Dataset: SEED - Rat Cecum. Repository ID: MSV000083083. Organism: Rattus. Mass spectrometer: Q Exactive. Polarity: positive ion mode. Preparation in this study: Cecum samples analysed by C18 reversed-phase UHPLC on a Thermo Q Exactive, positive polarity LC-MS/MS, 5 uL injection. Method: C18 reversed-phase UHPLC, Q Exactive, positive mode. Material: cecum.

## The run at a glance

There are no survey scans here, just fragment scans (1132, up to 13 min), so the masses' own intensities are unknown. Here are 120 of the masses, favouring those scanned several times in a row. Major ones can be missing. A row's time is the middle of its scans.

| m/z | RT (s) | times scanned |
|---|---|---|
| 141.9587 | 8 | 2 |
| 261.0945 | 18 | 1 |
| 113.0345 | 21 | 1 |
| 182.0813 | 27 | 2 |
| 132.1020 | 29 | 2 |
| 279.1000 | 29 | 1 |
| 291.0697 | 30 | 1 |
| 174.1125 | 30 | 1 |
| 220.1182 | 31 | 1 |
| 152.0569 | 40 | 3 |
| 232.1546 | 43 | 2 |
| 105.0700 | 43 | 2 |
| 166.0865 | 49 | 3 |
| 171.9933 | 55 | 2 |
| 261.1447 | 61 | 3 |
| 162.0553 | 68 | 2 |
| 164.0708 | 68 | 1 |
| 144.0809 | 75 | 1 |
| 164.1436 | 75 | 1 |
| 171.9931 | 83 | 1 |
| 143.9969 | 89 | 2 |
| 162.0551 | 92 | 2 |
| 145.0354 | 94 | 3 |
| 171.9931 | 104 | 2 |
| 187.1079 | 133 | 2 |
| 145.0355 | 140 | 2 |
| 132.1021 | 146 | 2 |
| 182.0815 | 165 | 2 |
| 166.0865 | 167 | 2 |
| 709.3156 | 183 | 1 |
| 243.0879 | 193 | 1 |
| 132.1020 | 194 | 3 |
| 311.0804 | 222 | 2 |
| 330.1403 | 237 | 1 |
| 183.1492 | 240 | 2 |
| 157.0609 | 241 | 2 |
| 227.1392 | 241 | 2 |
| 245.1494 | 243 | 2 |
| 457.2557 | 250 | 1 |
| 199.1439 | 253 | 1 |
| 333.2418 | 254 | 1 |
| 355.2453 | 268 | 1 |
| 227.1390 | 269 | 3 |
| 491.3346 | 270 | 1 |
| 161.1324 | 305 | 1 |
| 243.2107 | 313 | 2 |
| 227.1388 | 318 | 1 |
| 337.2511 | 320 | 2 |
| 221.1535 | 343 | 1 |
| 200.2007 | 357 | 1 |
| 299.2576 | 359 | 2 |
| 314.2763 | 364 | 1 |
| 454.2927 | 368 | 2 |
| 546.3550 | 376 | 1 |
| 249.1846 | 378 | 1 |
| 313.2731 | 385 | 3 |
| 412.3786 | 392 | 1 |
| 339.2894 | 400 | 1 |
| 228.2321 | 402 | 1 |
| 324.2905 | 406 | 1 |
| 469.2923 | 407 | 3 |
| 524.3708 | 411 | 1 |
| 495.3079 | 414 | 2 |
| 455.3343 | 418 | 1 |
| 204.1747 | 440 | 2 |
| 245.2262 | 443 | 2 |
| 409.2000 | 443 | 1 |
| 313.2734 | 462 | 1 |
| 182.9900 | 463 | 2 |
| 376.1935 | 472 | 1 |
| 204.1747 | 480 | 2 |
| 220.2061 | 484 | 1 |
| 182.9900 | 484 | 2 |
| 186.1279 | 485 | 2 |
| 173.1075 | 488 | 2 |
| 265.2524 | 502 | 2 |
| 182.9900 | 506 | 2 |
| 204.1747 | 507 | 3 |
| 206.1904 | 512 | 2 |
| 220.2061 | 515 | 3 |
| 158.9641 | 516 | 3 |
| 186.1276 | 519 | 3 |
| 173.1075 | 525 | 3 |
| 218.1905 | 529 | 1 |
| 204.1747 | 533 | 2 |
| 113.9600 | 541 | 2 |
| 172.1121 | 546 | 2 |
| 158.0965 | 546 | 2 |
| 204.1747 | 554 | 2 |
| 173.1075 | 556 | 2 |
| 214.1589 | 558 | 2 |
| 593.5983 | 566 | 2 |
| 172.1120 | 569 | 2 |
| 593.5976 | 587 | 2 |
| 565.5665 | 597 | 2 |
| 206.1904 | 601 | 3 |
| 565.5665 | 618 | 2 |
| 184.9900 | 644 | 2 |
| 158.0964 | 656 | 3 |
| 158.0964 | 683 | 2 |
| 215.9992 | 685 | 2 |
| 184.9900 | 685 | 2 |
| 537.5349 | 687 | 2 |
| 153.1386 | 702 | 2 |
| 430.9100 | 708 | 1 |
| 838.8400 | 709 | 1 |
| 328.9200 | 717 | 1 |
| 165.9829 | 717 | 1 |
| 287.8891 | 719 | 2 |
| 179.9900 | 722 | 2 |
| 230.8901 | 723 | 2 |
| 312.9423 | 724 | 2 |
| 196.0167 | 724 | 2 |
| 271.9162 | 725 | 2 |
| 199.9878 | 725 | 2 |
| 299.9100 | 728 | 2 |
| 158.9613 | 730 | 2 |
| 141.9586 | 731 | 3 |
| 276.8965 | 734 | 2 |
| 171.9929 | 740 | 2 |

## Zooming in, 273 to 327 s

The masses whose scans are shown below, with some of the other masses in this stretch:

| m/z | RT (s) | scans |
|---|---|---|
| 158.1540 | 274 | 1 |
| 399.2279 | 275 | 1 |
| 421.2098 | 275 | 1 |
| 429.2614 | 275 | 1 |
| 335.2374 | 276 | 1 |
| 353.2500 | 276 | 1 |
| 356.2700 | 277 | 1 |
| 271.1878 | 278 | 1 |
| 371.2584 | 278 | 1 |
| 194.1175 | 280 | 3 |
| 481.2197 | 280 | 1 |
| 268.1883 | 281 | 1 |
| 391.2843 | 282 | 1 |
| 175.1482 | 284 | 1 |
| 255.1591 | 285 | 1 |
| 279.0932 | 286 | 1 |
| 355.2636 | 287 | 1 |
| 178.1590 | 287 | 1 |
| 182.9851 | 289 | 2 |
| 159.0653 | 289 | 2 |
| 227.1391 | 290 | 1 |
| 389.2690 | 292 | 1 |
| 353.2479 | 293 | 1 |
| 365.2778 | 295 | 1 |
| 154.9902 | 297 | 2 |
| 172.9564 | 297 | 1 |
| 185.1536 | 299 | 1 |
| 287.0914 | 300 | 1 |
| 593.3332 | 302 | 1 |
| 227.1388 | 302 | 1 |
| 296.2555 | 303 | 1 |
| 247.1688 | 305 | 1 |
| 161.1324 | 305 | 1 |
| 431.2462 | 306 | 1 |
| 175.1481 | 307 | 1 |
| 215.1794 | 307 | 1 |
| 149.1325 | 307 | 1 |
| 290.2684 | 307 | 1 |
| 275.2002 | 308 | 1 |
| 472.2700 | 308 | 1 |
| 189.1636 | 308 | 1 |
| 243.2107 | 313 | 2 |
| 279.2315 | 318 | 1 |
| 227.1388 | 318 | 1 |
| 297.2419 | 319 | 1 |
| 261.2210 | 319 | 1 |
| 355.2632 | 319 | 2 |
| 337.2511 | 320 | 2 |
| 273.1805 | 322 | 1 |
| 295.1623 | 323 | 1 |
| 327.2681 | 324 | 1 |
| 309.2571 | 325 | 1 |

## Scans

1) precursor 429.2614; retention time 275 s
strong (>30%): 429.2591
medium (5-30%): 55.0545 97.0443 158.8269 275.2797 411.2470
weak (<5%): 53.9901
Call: Tentative composition C24H38NaO5+. A better scan would help confirm this.

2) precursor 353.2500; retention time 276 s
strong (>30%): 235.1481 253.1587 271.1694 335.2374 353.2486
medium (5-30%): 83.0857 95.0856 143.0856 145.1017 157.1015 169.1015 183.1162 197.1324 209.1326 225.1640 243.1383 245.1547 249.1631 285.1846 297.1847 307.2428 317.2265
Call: Tentative composition C24H33O2+. Confidence 0.80.

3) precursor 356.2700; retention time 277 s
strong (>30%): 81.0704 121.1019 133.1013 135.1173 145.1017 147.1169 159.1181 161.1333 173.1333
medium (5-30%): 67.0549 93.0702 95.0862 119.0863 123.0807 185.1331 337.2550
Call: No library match. No formula scored well. Small ions: 147.1169 C11H15+, 145.1017 C11H13+, 135.1173 C10H15+, 133.1013 C10H13+, 81.0704 C6H9+.

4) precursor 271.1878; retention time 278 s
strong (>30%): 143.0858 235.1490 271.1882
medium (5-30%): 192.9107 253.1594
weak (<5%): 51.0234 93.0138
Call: Likely inorganic or metal-containing ion. A better scan would help confirm this. Confidence 0.78.

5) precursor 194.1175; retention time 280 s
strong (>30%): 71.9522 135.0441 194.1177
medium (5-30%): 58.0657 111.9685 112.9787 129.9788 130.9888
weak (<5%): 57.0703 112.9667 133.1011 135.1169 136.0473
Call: Ion C11H16NO2+, likely [M]+ of C11H16NO2; structure open. Confidence 0.81.
Chance of each structure for C11H16NO2 [M]+:
- (4-carboxyphenyl)methyl-trimethylazanium, C[N+](C)(C)Cc1ccc(C(=O)O)cc1 48%
- (3-carboxyphenyl)methyl-trimethylazanium, C[N+](C)(C)Cc1cccc(C(=O)O)c1 3%
- something else 49%

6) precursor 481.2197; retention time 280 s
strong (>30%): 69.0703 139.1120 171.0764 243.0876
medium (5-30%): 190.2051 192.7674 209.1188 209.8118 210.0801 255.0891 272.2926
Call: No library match. No formula scored well. Small ions: 171.0764 C7H11N2O3+, 139.1120 C9H15O+, 69.0703 C5H9+.

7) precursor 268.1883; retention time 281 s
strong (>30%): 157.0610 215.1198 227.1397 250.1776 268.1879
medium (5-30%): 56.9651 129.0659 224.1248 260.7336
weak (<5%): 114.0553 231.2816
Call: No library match. No formula scored well. Mass differences fit H2O to 250.1776.

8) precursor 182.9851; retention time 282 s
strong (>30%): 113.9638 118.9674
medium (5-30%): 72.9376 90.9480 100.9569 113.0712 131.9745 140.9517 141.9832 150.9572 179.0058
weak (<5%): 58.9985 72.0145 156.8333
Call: Likely inorganic or metal-containing ion. Confidence 0.80.

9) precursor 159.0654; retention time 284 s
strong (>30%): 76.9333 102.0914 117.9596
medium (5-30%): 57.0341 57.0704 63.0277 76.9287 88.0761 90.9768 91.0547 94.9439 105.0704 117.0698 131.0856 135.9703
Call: Likely inorganic or metal-containing ion. A better scan would help confirm this. Confidence 0.78.

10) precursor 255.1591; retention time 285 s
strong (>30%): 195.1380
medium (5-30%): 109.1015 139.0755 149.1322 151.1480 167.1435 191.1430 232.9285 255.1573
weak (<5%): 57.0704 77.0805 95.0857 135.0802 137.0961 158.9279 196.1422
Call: Ion C14H23O4+, likely [M+H]+ of C14H22O4; structure open. Confidence 0.89.

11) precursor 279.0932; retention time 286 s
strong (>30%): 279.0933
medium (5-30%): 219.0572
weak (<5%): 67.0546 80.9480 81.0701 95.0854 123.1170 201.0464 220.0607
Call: Tentative composition C18H16OP+.

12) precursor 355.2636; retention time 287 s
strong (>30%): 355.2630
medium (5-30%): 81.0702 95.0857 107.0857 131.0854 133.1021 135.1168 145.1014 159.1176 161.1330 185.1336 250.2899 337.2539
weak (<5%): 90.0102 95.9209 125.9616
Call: Tentatively CC(CCC(=O)O)C1CCC2C3CC(=O)C4CC(O)CCC4(C)C3CCC12C or a related isomer (C24H38O4, [M+H-2H2O]+). Confidence 0.61. Class: Steroids and steroid derivatives.
Chance of each structure for C24H38O4 [M+H-2H2O]+:
- CC(CCC(=O)O)C1CCC2C3CC(=O)C4CC(O)CCC4(C)C3CCC12C 10%
- 3a,7k-chenodeoxy-cholic-acid, CC(CCC(=O)O)C1CCC2C3C(=O)CC4CC(O)CCC4(C)C3CCC12C 5%
- 3beta-Hydroxy-11-oxo-5beta-cholan-24-oic Acid, CC(CCC(=O)O)C1CCC2C3CCC4CC(O)CCC4(C)C3C(=O)CC12C 4%
- something else 81%

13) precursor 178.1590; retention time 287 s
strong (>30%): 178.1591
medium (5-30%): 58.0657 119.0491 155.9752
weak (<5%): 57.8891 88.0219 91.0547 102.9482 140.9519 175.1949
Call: Tentative composition C12H20N+. A better scan would help confirm this.

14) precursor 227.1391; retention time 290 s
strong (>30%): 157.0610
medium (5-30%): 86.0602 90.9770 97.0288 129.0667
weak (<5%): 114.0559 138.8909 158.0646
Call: Ion C11H19N2O3+, likely [M+H]+ of C11H18N2O3; structure open. Confidence 1.00. Class: Azolidines.

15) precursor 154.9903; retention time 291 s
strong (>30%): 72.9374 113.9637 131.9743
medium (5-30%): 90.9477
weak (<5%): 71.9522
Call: Likely inorganic or metal-containing ion. Confidence 0.80.

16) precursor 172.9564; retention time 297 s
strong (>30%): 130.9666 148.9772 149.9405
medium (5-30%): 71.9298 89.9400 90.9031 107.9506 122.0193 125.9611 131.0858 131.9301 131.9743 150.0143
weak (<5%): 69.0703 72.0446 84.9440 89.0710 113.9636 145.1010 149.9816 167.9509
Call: Likely inorganic or metal-containing ion. Confidence 0.80.

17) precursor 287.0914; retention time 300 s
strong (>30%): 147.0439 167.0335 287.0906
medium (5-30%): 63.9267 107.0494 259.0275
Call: The ion is C16H15O5+. Confidence 1.00.
Chance of each structure for C16H14O5 [M+H]+:
- Sakuranetin, COc1cc(O)c2c(c1)OC(c1ccc(O)cc1)CC2=O 11%
- Helichrysetin, COc1cc(O)cc(O)c1C(=O)C=Cc1ccc(O)cc1 7%
- something else 82%

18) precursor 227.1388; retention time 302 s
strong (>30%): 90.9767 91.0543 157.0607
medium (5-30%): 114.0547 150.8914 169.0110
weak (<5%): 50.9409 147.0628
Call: Ion C11H19N2O3+, likely [M+H]+ of C11H18N2O3; structure open. Confidence 0.94.

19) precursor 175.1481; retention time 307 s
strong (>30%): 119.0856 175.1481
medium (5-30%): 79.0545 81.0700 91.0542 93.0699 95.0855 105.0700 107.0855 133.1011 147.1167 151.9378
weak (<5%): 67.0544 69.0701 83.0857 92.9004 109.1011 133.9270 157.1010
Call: The ion is C13H19+. Confidence 1.00.

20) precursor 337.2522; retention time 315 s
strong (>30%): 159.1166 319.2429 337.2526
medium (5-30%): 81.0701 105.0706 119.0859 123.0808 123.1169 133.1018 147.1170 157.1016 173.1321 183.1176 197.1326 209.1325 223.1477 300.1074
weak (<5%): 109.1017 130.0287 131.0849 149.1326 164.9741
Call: The ion is C24H33O+. Confidence 0.98. Class: Steroids and steroid derivatives.

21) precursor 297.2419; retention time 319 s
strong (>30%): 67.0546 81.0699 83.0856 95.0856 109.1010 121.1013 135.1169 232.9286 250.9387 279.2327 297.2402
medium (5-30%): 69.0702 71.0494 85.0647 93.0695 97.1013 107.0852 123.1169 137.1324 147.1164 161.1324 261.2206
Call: [M+H]+ of C18H32O3. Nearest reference: FA 18:2;O; the fit is partial.

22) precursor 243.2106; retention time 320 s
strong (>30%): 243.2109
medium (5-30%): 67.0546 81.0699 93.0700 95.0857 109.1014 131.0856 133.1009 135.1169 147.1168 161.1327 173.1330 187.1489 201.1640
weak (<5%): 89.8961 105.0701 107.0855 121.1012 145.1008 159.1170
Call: The ion is C18H27+. Confidence 1.00.

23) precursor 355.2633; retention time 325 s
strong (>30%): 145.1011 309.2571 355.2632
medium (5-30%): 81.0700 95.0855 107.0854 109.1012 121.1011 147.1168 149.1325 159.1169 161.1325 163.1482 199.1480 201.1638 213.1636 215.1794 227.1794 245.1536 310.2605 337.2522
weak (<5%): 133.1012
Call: The ion is C24H35O2+. Confidence 1.00.

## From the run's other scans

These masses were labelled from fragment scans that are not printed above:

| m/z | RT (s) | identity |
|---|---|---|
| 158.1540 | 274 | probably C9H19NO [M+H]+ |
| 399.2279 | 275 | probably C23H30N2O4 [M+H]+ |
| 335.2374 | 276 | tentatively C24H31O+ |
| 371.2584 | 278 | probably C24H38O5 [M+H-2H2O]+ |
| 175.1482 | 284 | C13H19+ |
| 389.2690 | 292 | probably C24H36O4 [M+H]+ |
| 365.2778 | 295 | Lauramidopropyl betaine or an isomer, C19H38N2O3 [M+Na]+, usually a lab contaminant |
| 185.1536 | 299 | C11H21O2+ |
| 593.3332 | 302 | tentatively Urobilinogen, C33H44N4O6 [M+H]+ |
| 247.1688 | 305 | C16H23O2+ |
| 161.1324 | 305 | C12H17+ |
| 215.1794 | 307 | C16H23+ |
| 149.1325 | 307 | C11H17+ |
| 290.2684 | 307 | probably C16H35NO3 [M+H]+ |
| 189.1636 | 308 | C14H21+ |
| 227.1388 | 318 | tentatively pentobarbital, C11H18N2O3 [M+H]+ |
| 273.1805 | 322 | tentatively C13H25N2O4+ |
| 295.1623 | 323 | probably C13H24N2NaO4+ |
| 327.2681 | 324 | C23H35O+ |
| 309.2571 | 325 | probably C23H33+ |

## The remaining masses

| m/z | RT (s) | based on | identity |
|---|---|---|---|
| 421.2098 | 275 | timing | probably [M+Na]+ of the molecule that gives 399.2279 (C23H30N2O4) |
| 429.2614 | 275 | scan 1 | tentatively C24H38NaO5+ |
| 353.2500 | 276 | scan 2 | tentatively C24H33O2+ |
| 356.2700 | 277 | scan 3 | unlabelled |
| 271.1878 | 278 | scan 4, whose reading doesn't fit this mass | unlabelled |
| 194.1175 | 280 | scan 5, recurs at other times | probably C11H16NO2 [M]+ (perhaps background, or a peak's tail) |
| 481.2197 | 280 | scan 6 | unlabelled |
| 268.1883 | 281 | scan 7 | unlabelled |
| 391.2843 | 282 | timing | probably [M+H]+ of the molecule that gives 355.2636 (C24H38O4) |
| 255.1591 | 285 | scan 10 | probably C14H22O4 [M+H]+ |
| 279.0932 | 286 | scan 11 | tentatively C18H16OP+ |
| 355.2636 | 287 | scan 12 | tentatively CC(CCC(=O)O)C1CCC2C3CC(=O)C4CC(O)CCC4(C)C3CCC12C or an isomer, C24H38O4 [M+H-2H2O]+ |
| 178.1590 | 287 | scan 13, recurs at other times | tentatively C12H20N+ (perhaps background, or a peak's tail) |
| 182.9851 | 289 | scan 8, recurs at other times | probably an inorganic or metal-containing ion (perhaps background, or a peak's tail) |
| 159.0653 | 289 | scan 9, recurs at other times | probably an inorganic or metal-containing ion (perhaps background, or a peak's tail) |
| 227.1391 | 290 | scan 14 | probably C11H18N2O3 [M+H]+ |
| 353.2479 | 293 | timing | probably [M+H-2H2O]+ of the molecule that gives 389.2690 (C24H36O4) |
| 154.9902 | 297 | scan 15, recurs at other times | probably an inorganic or metal-containing ion (perhaps background, or a peak's tail) |
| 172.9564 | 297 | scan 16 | probably an inorganic or metal-containing ion |
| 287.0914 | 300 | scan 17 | C16H15O5+ |
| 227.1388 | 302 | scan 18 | probably C11H18N2O3 [M+H]+ |
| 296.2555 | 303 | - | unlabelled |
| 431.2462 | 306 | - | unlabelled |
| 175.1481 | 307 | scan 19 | C13H19+ |
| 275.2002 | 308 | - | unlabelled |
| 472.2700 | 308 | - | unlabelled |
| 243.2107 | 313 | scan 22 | C18H27+ |
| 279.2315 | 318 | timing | probably [M+H-H2O]+ of the molecule that gives 297.2419 (tentatively FA 18:2;O or an isomer) |
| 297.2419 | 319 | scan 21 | tentatively FA 18:2;O or an isomer, C18H32O3 [M+H]+ |
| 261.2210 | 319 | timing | probably [M+H-2H2O]+ of the molecule that gives 297.2419 (tentatively FA 18:2;O or an isomer) |
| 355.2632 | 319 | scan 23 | C24H35O2+ |
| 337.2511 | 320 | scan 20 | C24H33O+ |

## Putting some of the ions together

- At 275 s, 2 masses probably come from one molecule, C23H30N2O4: 399.2279 [M+H]+ and 421.2098 [M+Na]+.
- At 287 s, 2 masses probably come from one molecule, tentatively CC(CCC(=O)O)C1CCC2C3CC(=O)C4CC(O)CCC4(C)C3CCC12C or an isomer (C24H38O4): 355.2636 [M+H-2H2O]+ and 391.2843 [M+H]+.
- At 292 s, 2 masses probably come from one molecule, C24H36O4: 389.2690 [M+H]+ and 353.2479 [M+H-2H2O]+.
- At 319 s, 3 masses probably come from one molecule, tentatively FA 18:2;O or an isomer (C18H32O3): 297.2419 [M+H]+, 279.2315 [M+H-H2O]+ and 261.2210 [M+H-2H2O]+.